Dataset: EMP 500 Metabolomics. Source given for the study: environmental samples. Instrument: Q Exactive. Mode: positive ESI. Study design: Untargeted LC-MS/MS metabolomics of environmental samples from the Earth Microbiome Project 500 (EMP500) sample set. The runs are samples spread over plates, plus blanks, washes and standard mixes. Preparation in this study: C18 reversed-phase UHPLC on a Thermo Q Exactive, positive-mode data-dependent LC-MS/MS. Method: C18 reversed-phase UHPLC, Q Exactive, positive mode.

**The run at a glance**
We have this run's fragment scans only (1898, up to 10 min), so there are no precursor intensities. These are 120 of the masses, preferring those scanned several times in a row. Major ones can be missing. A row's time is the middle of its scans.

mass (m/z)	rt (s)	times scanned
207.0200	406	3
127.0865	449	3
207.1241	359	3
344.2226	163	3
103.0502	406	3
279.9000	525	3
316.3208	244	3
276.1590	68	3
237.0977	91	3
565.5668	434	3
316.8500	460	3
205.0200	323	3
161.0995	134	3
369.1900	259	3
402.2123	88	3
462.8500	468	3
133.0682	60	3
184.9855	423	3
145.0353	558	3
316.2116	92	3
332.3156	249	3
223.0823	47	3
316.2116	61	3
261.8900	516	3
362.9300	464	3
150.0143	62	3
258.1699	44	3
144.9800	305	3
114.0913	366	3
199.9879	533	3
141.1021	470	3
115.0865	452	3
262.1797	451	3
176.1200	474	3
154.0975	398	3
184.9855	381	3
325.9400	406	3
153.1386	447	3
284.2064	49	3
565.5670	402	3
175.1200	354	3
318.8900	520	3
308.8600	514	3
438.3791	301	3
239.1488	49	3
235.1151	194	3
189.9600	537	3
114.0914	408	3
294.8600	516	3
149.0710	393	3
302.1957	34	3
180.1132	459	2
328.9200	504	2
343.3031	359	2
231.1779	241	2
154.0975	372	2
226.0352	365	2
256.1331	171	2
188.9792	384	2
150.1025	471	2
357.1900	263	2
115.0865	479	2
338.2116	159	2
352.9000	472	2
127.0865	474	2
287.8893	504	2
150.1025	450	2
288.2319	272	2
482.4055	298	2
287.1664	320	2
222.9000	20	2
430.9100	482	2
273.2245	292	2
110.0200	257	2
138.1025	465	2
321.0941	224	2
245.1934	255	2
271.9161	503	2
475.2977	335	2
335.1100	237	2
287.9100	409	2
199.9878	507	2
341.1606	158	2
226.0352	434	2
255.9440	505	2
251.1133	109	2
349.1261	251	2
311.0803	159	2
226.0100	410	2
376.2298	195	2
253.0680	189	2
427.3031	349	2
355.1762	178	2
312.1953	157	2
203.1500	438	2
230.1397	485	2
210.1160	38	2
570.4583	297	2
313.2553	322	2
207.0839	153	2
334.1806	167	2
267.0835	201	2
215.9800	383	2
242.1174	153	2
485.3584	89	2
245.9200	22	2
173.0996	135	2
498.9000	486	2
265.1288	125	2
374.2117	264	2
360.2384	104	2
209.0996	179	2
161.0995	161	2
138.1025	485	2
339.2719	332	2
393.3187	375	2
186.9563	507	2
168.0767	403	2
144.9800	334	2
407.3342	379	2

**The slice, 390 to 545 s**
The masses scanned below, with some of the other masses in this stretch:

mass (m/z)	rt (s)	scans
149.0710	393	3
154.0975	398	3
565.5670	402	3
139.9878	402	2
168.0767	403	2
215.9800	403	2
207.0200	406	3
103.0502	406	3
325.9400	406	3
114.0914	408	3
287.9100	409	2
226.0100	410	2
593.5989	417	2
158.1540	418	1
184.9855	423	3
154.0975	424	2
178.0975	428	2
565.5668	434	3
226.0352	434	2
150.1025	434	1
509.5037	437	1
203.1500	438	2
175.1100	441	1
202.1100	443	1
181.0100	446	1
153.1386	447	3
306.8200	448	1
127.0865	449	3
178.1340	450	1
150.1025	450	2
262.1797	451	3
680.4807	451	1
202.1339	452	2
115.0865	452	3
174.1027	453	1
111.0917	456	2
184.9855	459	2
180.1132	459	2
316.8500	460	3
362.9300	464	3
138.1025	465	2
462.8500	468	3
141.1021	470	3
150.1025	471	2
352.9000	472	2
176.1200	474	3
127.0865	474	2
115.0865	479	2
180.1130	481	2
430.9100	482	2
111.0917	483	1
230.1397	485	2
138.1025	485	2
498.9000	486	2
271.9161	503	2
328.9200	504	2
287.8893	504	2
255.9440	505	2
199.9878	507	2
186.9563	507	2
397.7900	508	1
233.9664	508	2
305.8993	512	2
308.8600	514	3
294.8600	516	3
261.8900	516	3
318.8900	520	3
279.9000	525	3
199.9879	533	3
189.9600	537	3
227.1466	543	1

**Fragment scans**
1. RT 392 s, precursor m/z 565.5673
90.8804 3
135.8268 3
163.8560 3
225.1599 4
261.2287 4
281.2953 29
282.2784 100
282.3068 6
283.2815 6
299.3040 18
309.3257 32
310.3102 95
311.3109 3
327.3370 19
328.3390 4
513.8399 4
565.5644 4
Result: [M+H]+ of C36H72N2O2; probably N-[2-(hexadecanoylamino)ethyl]octadecanamide, CCCCCCCCCCCCCCCCCC(=O)NCCNC(=O)CCCCCCCCCCCCCCC or a near isomer. Confidence 0.73. Likely class: Fatty Acyls.
Fragment ions: 281.2953 C18H37N2+; 282.2784 C18H36NO+; 309.3257 C20H41N2+; 310.3102 C20H40NO+; 327.3370 C20H43N2O+; 565.5644 C36H73N2O2+ precursor

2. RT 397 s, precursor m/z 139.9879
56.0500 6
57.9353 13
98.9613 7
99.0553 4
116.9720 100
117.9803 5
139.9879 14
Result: Likely inorganic or metal-containing ion. This scan alone may not settle the call. Confidence 0.78.

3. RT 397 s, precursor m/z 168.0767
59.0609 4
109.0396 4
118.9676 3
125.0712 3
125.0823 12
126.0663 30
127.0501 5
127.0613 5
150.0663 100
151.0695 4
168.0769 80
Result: C7H10N3O2+; most likely C7H9N3O2 as [M+H]+. No structure assigned. Confidence 0.97.
Fragment ions: 59.0609 C2H7N2+ (C5H3NO2 lost); 109.0396 C5H5N2O+ (C2H5NO lost); 126.0663 C5H8N3O+ (C2H2O lost); 127.0501 C5H7N2O2+ (C2H3N lost); 150.0663 C7H8N3O+ (H2O lost); 168.0769 C7H10N3O2+ precursor
Ranked candidates for C7H9N3O2 [M+H]+: N-(6-methoxypyrimidin-4-yl)acetamide, COc1cc(NC(C)=O)ncn1 (6%); CC(=O)c1c(N)nc(C)[nH]c1=O (in silico) (4%); N-(2-methyl-6-oxo-1H-pyrimidin-4-yl)acetamide, CC(=O)Nc1cc(=O)[nH]c(C)n1 (in silico) (3%); none of these (87%)

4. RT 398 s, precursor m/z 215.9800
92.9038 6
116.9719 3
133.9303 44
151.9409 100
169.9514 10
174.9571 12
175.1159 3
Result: Likely inorganic or metal-containing ion. Confidence 0.80.

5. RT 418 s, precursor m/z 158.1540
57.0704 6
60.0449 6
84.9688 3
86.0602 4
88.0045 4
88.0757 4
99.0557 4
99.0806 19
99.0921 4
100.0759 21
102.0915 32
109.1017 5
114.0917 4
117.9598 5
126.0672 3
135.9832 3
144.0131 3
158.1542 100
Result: C9H20NO+; most likely C9H19NO as [M+H]+. No structure assigned. Confidence 0.91.
Fragment ions: 57.0704 C4H9+ (C5H11NO lost); 60.0449 C2H6NO+ (C7H14 lost); 86.0602 C4H8NO+ (C5H12 lost); 88.0757 C4H10NO+ (C5H10 lost); 99.0806 C6H11O+ (C3H9N lost); 100.0759 C5H10NO+ (C4H10 lost); 102.0915 C5H12NO+ (C4H8 lost); 109.1017 C8H13+; 114.0917 C6H12NO+ (C3H8 lost); 158.1542 C9H20NO+ precursor
Ranked candidates for C9H19NO [M+H]+: N,N-dibutylformamide, CCCCN(C=O)CCCC (8%); N-heptylacetamide, CCCCCCCNC(C)=O (5%); 3-methyl-N-propylpentanamide, CCCNC(=O)CC(C)CC (5%); none of these (82%)

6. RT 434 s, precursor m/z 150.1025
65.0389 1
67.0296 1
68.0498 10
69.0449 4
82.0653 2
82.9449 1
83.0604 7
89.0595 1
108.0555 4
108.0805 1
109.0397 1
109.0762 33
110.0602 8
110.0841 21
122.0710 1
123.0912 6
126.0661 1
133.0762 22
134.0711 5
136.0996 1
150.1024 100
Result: Ion formula C8H12N3+; adduct and structure open. Confidence 1.00.
Fragment ions: 68.0498 C4H6N+ (C4H6N2 lost); 69.0449 C3H5N2+ (C5H7N lost); 82.0653 C5H8N+ (C3H4N2 lost); 83.0604 C4H7N2+ (C4H5N lost); 108.0555 C5H6N3+ (C3H6 lost); 108.0805 C7H10N+ (CH2N2 lost); 109.0762 C6H9N2+ (C2H3N lost); 123.0912 C7H11N2+ (HCN lost); 133.0762 C8H9N2+ (NH3 lost); 134.0711 C7H8N3+ (CH4 lost); 150.1024 C8H12N3+ precursor

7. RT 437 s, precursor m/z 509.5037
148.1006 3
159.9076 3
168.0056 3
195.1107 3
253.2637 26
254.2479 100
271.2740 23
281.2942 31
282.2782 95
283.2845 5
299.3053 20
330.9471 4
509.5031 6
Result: C32H65N2O2+; most likely C32H64N2O2 as [M+H]+. No structure assigned. Confidence 0.92. Likely class: Fatty Acyls.
Fragment ions: 253.2637 C16H33N2+; 254.2479 C16H32NO+; 271.2740 C16H35N2O+; 299.3053 C18H39N2O+; 509.5031 C32H65N2O2+ precursor
Ranked candidates for C32H64N2O2 [M+H]+: N-[2-(tetradecanoylamino)ethyl]hexadecanamide, CCCCCCCCCCCCCCCC(=O)NCCNC(=O)CCCCCCCCCCCCC (50%); none of these (50%)

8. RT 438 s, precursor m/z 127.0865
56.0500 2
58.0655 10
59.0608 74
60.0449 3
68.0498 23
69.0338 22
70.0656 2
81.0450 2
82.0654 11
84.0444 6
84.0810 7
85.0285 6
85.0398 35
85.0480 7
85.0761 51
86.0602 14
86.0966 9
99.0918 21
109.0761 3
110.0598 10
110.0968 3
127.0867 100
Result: Ion formula C6H11N2O+; adduct and structure open. Confidence 1.00.
Fragment ions: 58.0655 C3H8N+ (C3H3NO lost); 59.0608 C2H7N2+ (C4H4O lost); 68.0498 C4H6N+ (C2H5NO lost); 69.0338 C4H5O+ (C2H6N2 lost); 82.0654 C5H8N+ (CH3NO lost); 84.0444 C4H6NO+ (C2H5N lost); 84.0810 C5H10N+ (HNCO lost); 85.0398 C3H5N2O+ (C3H6 lost); 85.0761 C4H9N2+ (C2H2O lost); 86.0602 C4H8NO+ (C2H3N lost); 99.0918 C5H11N2+ (CO lost); 110.0598 C6H8NO+ (NH3 lost); 127.0867 C6H11N2O+ precursor

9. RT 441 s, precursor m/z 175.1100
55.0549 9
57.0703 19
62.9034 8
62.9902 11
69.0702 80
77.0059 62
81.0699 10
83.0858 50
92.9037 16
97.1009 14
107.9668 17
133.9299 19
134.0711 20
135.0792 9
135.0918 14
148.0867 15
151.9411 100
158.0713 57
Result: Low-mass fragments fit 148.0867 C8H10N3+, 135.0918 C8H11N2+, 134.0711 C7H8N3+, 97.1009 C7H13+, 83.0858 C6H11+, 81.0699 C6H9+, 69.0702 C5H9+, 57.0703 C4H9+, 55.0549 C4H7+.

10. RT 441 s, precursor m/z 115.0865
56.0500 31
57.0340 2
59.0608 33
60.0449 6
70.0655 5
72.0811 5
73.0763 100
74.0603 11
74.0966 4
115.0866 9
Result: C5H11N2O+; most likely C5H10N2O as [M+H]+. No structure assigned. Confidence 0.90.
Fragment ions: 56.0500 C3H6N+ (C2H5NO lost); 59.0608 C2H7N2+ (C3H4O lost); 60.0449 C2H6NO+ (C3H5N lost); 70.0655 C4H8N+ (CH3NO lost); 72.0811 C4H10N+ (HNCO lost); 73.0763 C3H9N2+ (C2H2O lost); 74.0603 C3H8NO+ (C2H3N lost); 115.0866 C5H11N2O+ precursor
Ranked candidates for C5H10N2O [M+H]+: N-(1-aminopropylidene)acetamide, CCC(N)=NC(C)=O (10%); N-ethanimidoyl-N-methylacetamide, CC(=N)N(C)C(C)=O (5%); none of these (85%)

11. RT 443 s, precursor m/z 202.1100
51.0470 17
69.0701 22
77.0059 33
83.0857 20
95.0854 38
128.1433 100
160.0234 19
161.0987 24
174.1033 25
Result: Low-mass fragments fit 95.0854 C7H11+, 83.0857 C6H11+, 69.0701 C5H9+.

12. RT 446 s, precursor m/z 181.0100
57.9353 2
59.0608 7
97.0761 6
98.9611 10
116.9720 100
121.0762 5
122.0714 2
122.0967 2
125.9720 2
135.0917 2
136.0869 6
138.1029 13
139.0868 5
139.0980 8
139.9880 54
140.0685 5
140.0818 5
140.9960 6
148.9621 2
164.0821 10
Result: Unassigned.

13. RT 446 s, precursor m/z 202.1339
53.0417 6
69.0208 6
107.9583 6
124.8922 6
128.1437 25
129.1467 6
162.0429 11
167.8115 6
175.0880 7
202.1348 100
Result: Best ion formula, uncertain: C12H16N3+. This scan alone may not settle the call.

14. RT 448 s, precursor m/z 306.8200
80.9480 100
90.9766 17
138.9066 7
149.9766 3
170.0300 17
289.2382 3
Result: Likely inorganic or metal-containing ion. Confidence 0.80.

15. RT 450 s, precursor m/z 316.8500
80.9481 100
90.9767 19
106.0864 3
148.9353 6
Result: Likely inorganic or metal-containing ion. Confidence 0.80.

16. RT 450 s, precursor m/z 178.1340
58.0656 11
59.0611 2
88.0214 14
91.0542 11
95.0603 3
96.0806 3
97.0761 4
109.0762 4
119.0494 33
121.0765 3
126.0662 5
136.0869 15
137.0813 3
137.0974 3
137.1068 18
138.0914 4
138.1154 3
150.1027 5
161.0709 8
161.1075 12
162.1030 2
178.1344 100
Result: Best ion formula, uncertain: C10H16N3+. This scan alone may not settle the call. Confidence 0.76.
Fragment ions: 58.0656 C3H8N+ (C7H8N2 lost); 59.0611 C2H7N2+ (C8H9N lost); 91.0542 C7H7+ (C3H9N3 lost); 95.0603 C5H7N2+ (C5H9N lost); 96.0806 C6H10N+ (C4H6N2 lost); 97.0761 C5H9N2+ (C5H7N lost); 109.0762 C6H9N2+ (C4H7N lost); 121.0765 C7H9N2+ (C3H7N lost); 136.0869 C7H10N3+ (C3H6 lost); 137.1068 C8H13N2+ (C2H3N lost); 150.1027 C8H12N3+ (C2H4 lost); 161.1075 C10H13N2+ (NH3 lost); 162.1030 C9H12N3+ (CH4 lost); 178.1344 C10H16N3+ precursor

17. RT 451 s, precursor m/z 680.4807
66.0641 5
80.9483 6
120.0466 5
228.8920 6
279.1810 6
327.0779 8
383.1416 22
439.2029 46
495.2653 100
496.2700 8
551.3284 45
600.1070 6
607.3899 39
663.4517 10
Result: Likely Tris(2,4-di-tert-butylphenyl)phosphate, CC(C)(C)c1ccc(OP(=O)(Oc2ccc(C(C)(C)C)cc2C(C)(C)C)Oc2ccc(C(C)(C)C)cc2C(C)(C)C)c(C(C)(C)C)c1 (C42H63O4P, [M+NH4]+). Confidence 0.83. Likely class: Organic phosphoric acids and derivatives.
Fragment ions: 327.0779 C18H16O4P+; 383.1416 C22H24O4P+; 439.2029 C26H32O4P+; 495.2653 C30H40O4P+ (C12H27N lost); 551.3284 C34H48O4P+ (C8H19N lost); 607.3899 C38H56O4P+ (C4H11N lost); 663.4517 C42H64O4P+ (NH3 lost)
Ranked candidates for C42H63O4P [M+NH4]+: Tris(2,4-di-tert-butylphenyl)phosphate, CC(C)(C)c1ccc(OP(=O)(Oc2ccc(C(C)(C)C)cc2C(C)(C)C)Oc2ccc(C(C)(C)C)cc2C(C)(C)C)c(C(C)(C)C)c1 (83%); none of these (17%)

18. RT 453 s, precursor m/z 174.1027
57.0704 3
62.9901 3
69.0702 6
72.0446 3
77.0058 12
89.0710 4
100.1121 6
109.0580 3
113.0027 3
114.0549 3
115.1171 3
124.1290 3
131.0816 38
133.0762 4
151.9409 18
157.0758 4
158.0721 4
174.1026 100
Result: Best ion formula, uncertain: C10H12N3+. Possibly formed in the source.

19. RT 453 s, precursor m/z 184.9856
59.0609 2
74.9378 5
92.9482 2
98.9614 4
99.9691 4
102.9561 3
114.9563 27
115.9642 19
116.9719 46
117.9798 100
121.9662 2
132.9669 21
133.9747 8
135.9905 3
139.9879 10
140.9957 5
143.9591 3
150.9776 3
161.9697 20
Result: Likely inorganic or metal-containing ion. Confidence 0.80.

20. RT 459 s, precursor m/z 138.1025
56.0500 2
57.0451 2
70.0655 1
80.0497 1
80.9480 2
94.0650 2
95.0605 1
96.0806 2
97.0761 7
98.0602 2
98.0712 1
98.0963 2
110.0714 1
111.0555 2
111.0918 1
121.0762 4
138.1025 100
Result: Ion formula C7H12N3+; adduct and structure open. Confidence 1.00.
Fragment ions: 56.0500 C3H6N+ (C4H6N2 lost); 57.0451 C2H5N2+ (C5H7N lost); 70.0655 C4H8N+ (C3H4N2 lost); 80.0497 C5H6N+ (C2H6N2 lost); 94.0650 C6H8N+ (CH4N2 lost); 95.0605 C5H7N2+ (C2H5N lost); 96.0806 C6H10N+ (CH2N2 lost); 97.0761 C5H9N2+ (C2H3N lost); 98.0712 C4H8N3+ (C3H4 lost); 98.0963 C6H12N+ (CN2 lost); 110.0714 C5H8N3+ (C2H4 lost); 111.0918 C6H11N2+ (HCN lost); 121.0762 C7H9N2+ (NH3 lost); 138.1025 C7H12N3+ precursor

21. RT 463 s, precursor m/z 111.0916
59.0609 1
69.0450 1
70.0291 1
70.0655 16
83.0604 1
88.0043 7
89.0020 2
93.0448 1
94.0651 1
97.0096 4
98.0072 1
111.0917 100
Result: Ion formula C6H11N2+; adduct and structure open. Confidence 1.00.
Fragment ions: 59.0609 C2H7N2+ (C4H4 lost); 69.0450 C3H5N2+ (C3H6 lost); 70.0655 C4H8N+ (C2H3N lost); 83.0604 C4H7N2+ (C2H4 lost); 111.0917 C6H11N2+ precursor

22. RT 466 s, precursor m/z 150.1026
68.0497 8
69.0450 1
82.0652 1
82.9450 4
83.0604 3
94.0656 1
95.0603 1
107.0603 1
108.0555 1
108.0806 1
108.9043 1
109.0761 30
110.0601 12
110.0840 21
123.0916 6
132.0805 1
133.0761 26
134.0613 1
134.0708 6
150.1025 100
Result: Ion formula C8H12N3+; adduct and structure open. Confidence 1.00.
Fragment ions: 68.0497 C4H6N+ (C4H6N2 lost); 82.0652 C5H8N+ (C3H4N2 lost); 83.0604 C4H7N2+ (C4H5N lost); 109.0761 C6H9N2+ (C2H3N lost); 123.0916 C7H11N2+ (HCN lost); 133.0761 C8H9N2+ (NH3 lost); 134.0708 C7H8N3+ (CH4 lost); 150.1025 C8H12N3+ precursor

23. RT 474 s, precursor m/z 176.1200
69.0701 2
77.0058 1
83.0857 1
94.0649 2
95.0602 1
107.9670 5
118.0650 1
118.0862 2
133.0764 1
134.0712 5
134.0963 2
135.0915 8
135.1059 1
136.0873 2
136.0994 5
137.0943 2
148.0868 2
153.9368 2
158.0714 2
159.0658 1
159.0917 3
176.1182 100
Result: Ion formula C10H14N3+; adduct and structure open. Confidence 0.90.
Fragment ions: 69.0701 C5H9+ (C5H5N3 lost); 83.0857 C6H11+ (C4H3N3 lost); 94.0649 C6H8N+ (C4H6N2 lost); 95.0602 C5H7N2+ (C5H7N lost); 118.0650 C8H8N+ (C2H6N2 lost); 133.0764 C8H9N2+ (C2H5N lost); 134.0712 C7H8N3+ (C3H6 lost); 134.0963 C9H12N+ (CH2N2 lost); 135.0915 C8H11N2+ (C2H3N lost); 136.0873 C7H10N3+ (C3H4 lost); 136.0994 C8H12N2+•; 137.0943 C7H11N3+•; 148.0868 C8H10N3+ (C2H4 lost); 159.0917 C10H11N2+ (NH3 lost); 176.1182 C10H14N3+ precursor

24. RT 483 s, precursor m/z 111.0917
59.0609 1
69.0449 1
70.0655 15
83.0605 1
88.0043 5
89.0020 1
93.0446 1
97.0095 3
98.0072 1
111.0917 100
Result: Ion formula C6H11N2+; adduct and structure open. Confidence 1.00.
Fragment ions: 69.0449 C3H5N2+ (C3H6 lost); 70.0655 C4H8N+ (C2H3N lost); 83.0605 C4H7N2+ (C2H4 lost); 111.0917 C6H11N2+ precursor

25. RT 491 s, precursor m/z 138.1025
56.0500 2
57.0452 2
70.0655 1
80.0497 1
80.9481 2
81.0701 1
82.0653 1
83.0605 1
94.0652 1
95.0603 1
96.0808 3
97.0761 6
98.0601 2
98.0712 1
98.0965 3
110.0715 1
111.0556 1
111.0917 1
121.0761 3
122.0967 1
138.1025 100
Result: Ion formula C7H12N3+; adduct and structure open. Confidence 1.00.
Fragment ions: 56.0500 C3H6N+ (C4H6N2 lost); 57.0452 C2H5N2+ (C5H7N lost); 70.0655 C4H8N+ (C3H4N2 lost); 80.0497 C5H6N+ (C2H6N2 lost); 81.0701 C6H9+ (CH3N3 lost); 82.0653 C5H8N+ (C2H4N2 lost); 83.0605 C4H7N2+ (C3H5N lost); 94.0652 C6H8N+ (CH4N2 lost); 95.0603 C5H7N2+ (C2H5N lost); 96.0808 C6H10N+ (CH2N2 lost); 97.0761 C5H9N2+ (C2H3N lost); 98.0712 C4H8N3+ (C3H4 lost); 98.0965 C6H12N+ (CN2 lost); 110.0715 C5H8N3+ (C2H4 lost); 111.0917 C6H11N2+ (HCN lost); 121.0761 C7H9N2+ (NH3 lost); 138.1025 C7H12N3+ precursor

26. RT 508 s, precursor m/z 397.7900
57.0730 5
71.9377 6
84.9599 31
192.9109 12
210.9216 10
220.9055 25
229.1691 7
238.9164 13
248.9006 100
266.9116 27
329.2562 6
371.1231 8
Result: Likely inorganic or metal-containing ion. Confidence 0.65.

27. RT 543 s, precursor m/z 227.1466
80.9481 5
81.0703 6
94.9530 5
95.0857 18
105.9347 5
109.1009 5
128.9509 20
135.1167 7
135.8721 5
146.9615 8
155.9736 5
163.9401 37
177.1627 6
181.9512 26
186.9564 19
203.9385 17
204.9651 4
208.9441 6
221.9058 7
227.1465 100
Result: Best ion formula, uncertain: C13H23OS+. This spectrum alone may not be enough to confirm it. Much of the strong signal is not assigned to this ion.

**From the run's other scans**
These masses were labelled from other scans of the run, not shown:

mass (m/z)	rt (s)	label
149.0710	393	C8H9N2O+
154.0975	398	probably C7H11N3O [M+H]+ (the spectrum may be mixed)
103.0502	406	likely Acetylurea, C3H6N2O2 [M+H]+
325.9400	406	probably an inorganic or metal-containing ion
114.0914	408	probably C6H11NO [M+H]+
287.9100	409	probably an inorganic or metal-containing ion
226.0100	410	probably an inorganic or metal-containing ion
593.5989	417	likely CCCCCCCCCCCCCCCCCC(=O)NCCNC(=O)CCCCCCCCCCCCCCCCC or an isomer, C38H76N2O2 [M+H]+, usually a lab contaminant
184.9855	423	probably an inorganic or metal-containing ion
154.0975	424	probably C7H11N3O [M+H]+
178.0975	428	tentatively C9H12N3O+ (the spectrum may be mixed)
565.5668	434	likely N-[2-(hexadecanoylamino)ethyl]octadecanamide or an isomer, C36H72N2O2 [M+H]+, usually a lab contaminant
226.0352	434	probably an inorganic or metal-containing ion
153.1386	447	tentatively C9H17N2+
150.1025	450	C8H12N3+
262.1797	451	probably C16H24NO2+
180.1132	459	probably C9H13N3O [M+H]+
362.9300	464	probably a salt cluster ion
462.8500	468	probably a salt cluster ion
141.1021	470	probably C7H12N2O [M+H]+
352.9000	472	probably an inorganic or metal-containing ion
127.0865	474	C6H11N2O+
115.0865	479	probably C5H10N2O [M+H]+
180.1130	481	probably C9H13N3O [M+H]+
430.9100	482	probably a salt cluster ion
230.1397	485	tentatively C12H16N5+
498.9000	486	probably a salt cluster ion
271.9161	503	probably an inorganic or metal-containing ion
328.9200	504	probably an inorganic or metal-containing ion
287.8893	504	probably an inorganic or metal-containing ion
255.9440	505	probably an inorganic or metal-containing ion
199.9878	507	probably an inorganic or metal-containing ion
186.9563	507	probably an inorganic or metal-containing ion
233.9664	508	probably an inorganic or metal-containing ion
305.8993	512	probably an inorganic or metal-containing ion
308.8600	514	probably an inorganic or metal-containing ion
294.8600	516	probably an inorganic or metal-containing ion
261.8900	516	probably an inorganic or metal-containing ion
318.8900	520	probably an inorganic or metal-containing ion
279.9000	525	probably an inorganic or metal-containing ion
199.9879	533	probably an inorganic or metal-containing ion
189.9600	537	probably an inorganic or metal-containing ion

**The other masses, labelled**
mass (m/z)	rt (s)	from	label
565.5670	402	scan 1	likely N-[2-(hexadecanoylamino)ethyl]octadecanamide or an isomer, C36H72N2O2 [M+H]+, usually a lab contaminant
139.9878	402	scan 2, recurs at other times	probably an inorganic or metal-containing ion (perhaps background, or a peak's tail)
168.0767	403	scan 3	probably C7H9N3O2 [M+H]+
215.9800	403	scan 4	probably an inorganic or metal-containing ion
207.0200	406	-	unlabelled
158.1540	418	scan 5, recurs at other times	probably C9H19NO [M+H]+ (perhaps background, or a peak's tail)
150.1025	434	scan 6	C8H12N3+
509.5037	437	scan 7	probably C32H64N2O2 [M+H]+
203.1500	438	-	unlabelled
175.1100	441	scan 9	unlabelled
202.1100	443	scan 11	unlabelled
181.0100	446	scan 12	unlabelled
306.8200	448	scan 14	probably an inorganic or metal-containing ion
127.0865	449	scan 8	C6H11N2O+
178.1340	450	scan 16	tentatively C10H16N3+
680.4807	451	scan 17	likely Tris(2,4-di-tert-butylphenyl)phosphate, C42H63O4P [M+NH4]+, usually a lab contaminant
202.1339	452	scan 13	tentatively C12H16N3+
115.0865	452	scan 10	probably C5H10N2O [M+H]+
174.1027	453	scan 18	tentatively C10H12N3+
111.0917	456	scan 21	C6H11N2+
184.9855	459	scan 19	probably an inorganic or metal-containing ion
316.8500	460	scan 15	probably an inorganic or metal-containing ion
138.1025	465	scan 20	C7H12N3+
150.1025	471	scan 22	C8H12N3+
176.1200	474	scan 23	C10H14N3+
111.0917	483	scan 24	C6H11N2+
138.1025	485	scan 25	C7H12N3+
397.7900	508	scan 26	probably an inorganic or metal-containing ion
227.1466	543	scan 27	tentatively C13H23OS+ (the spectrum may be mixed)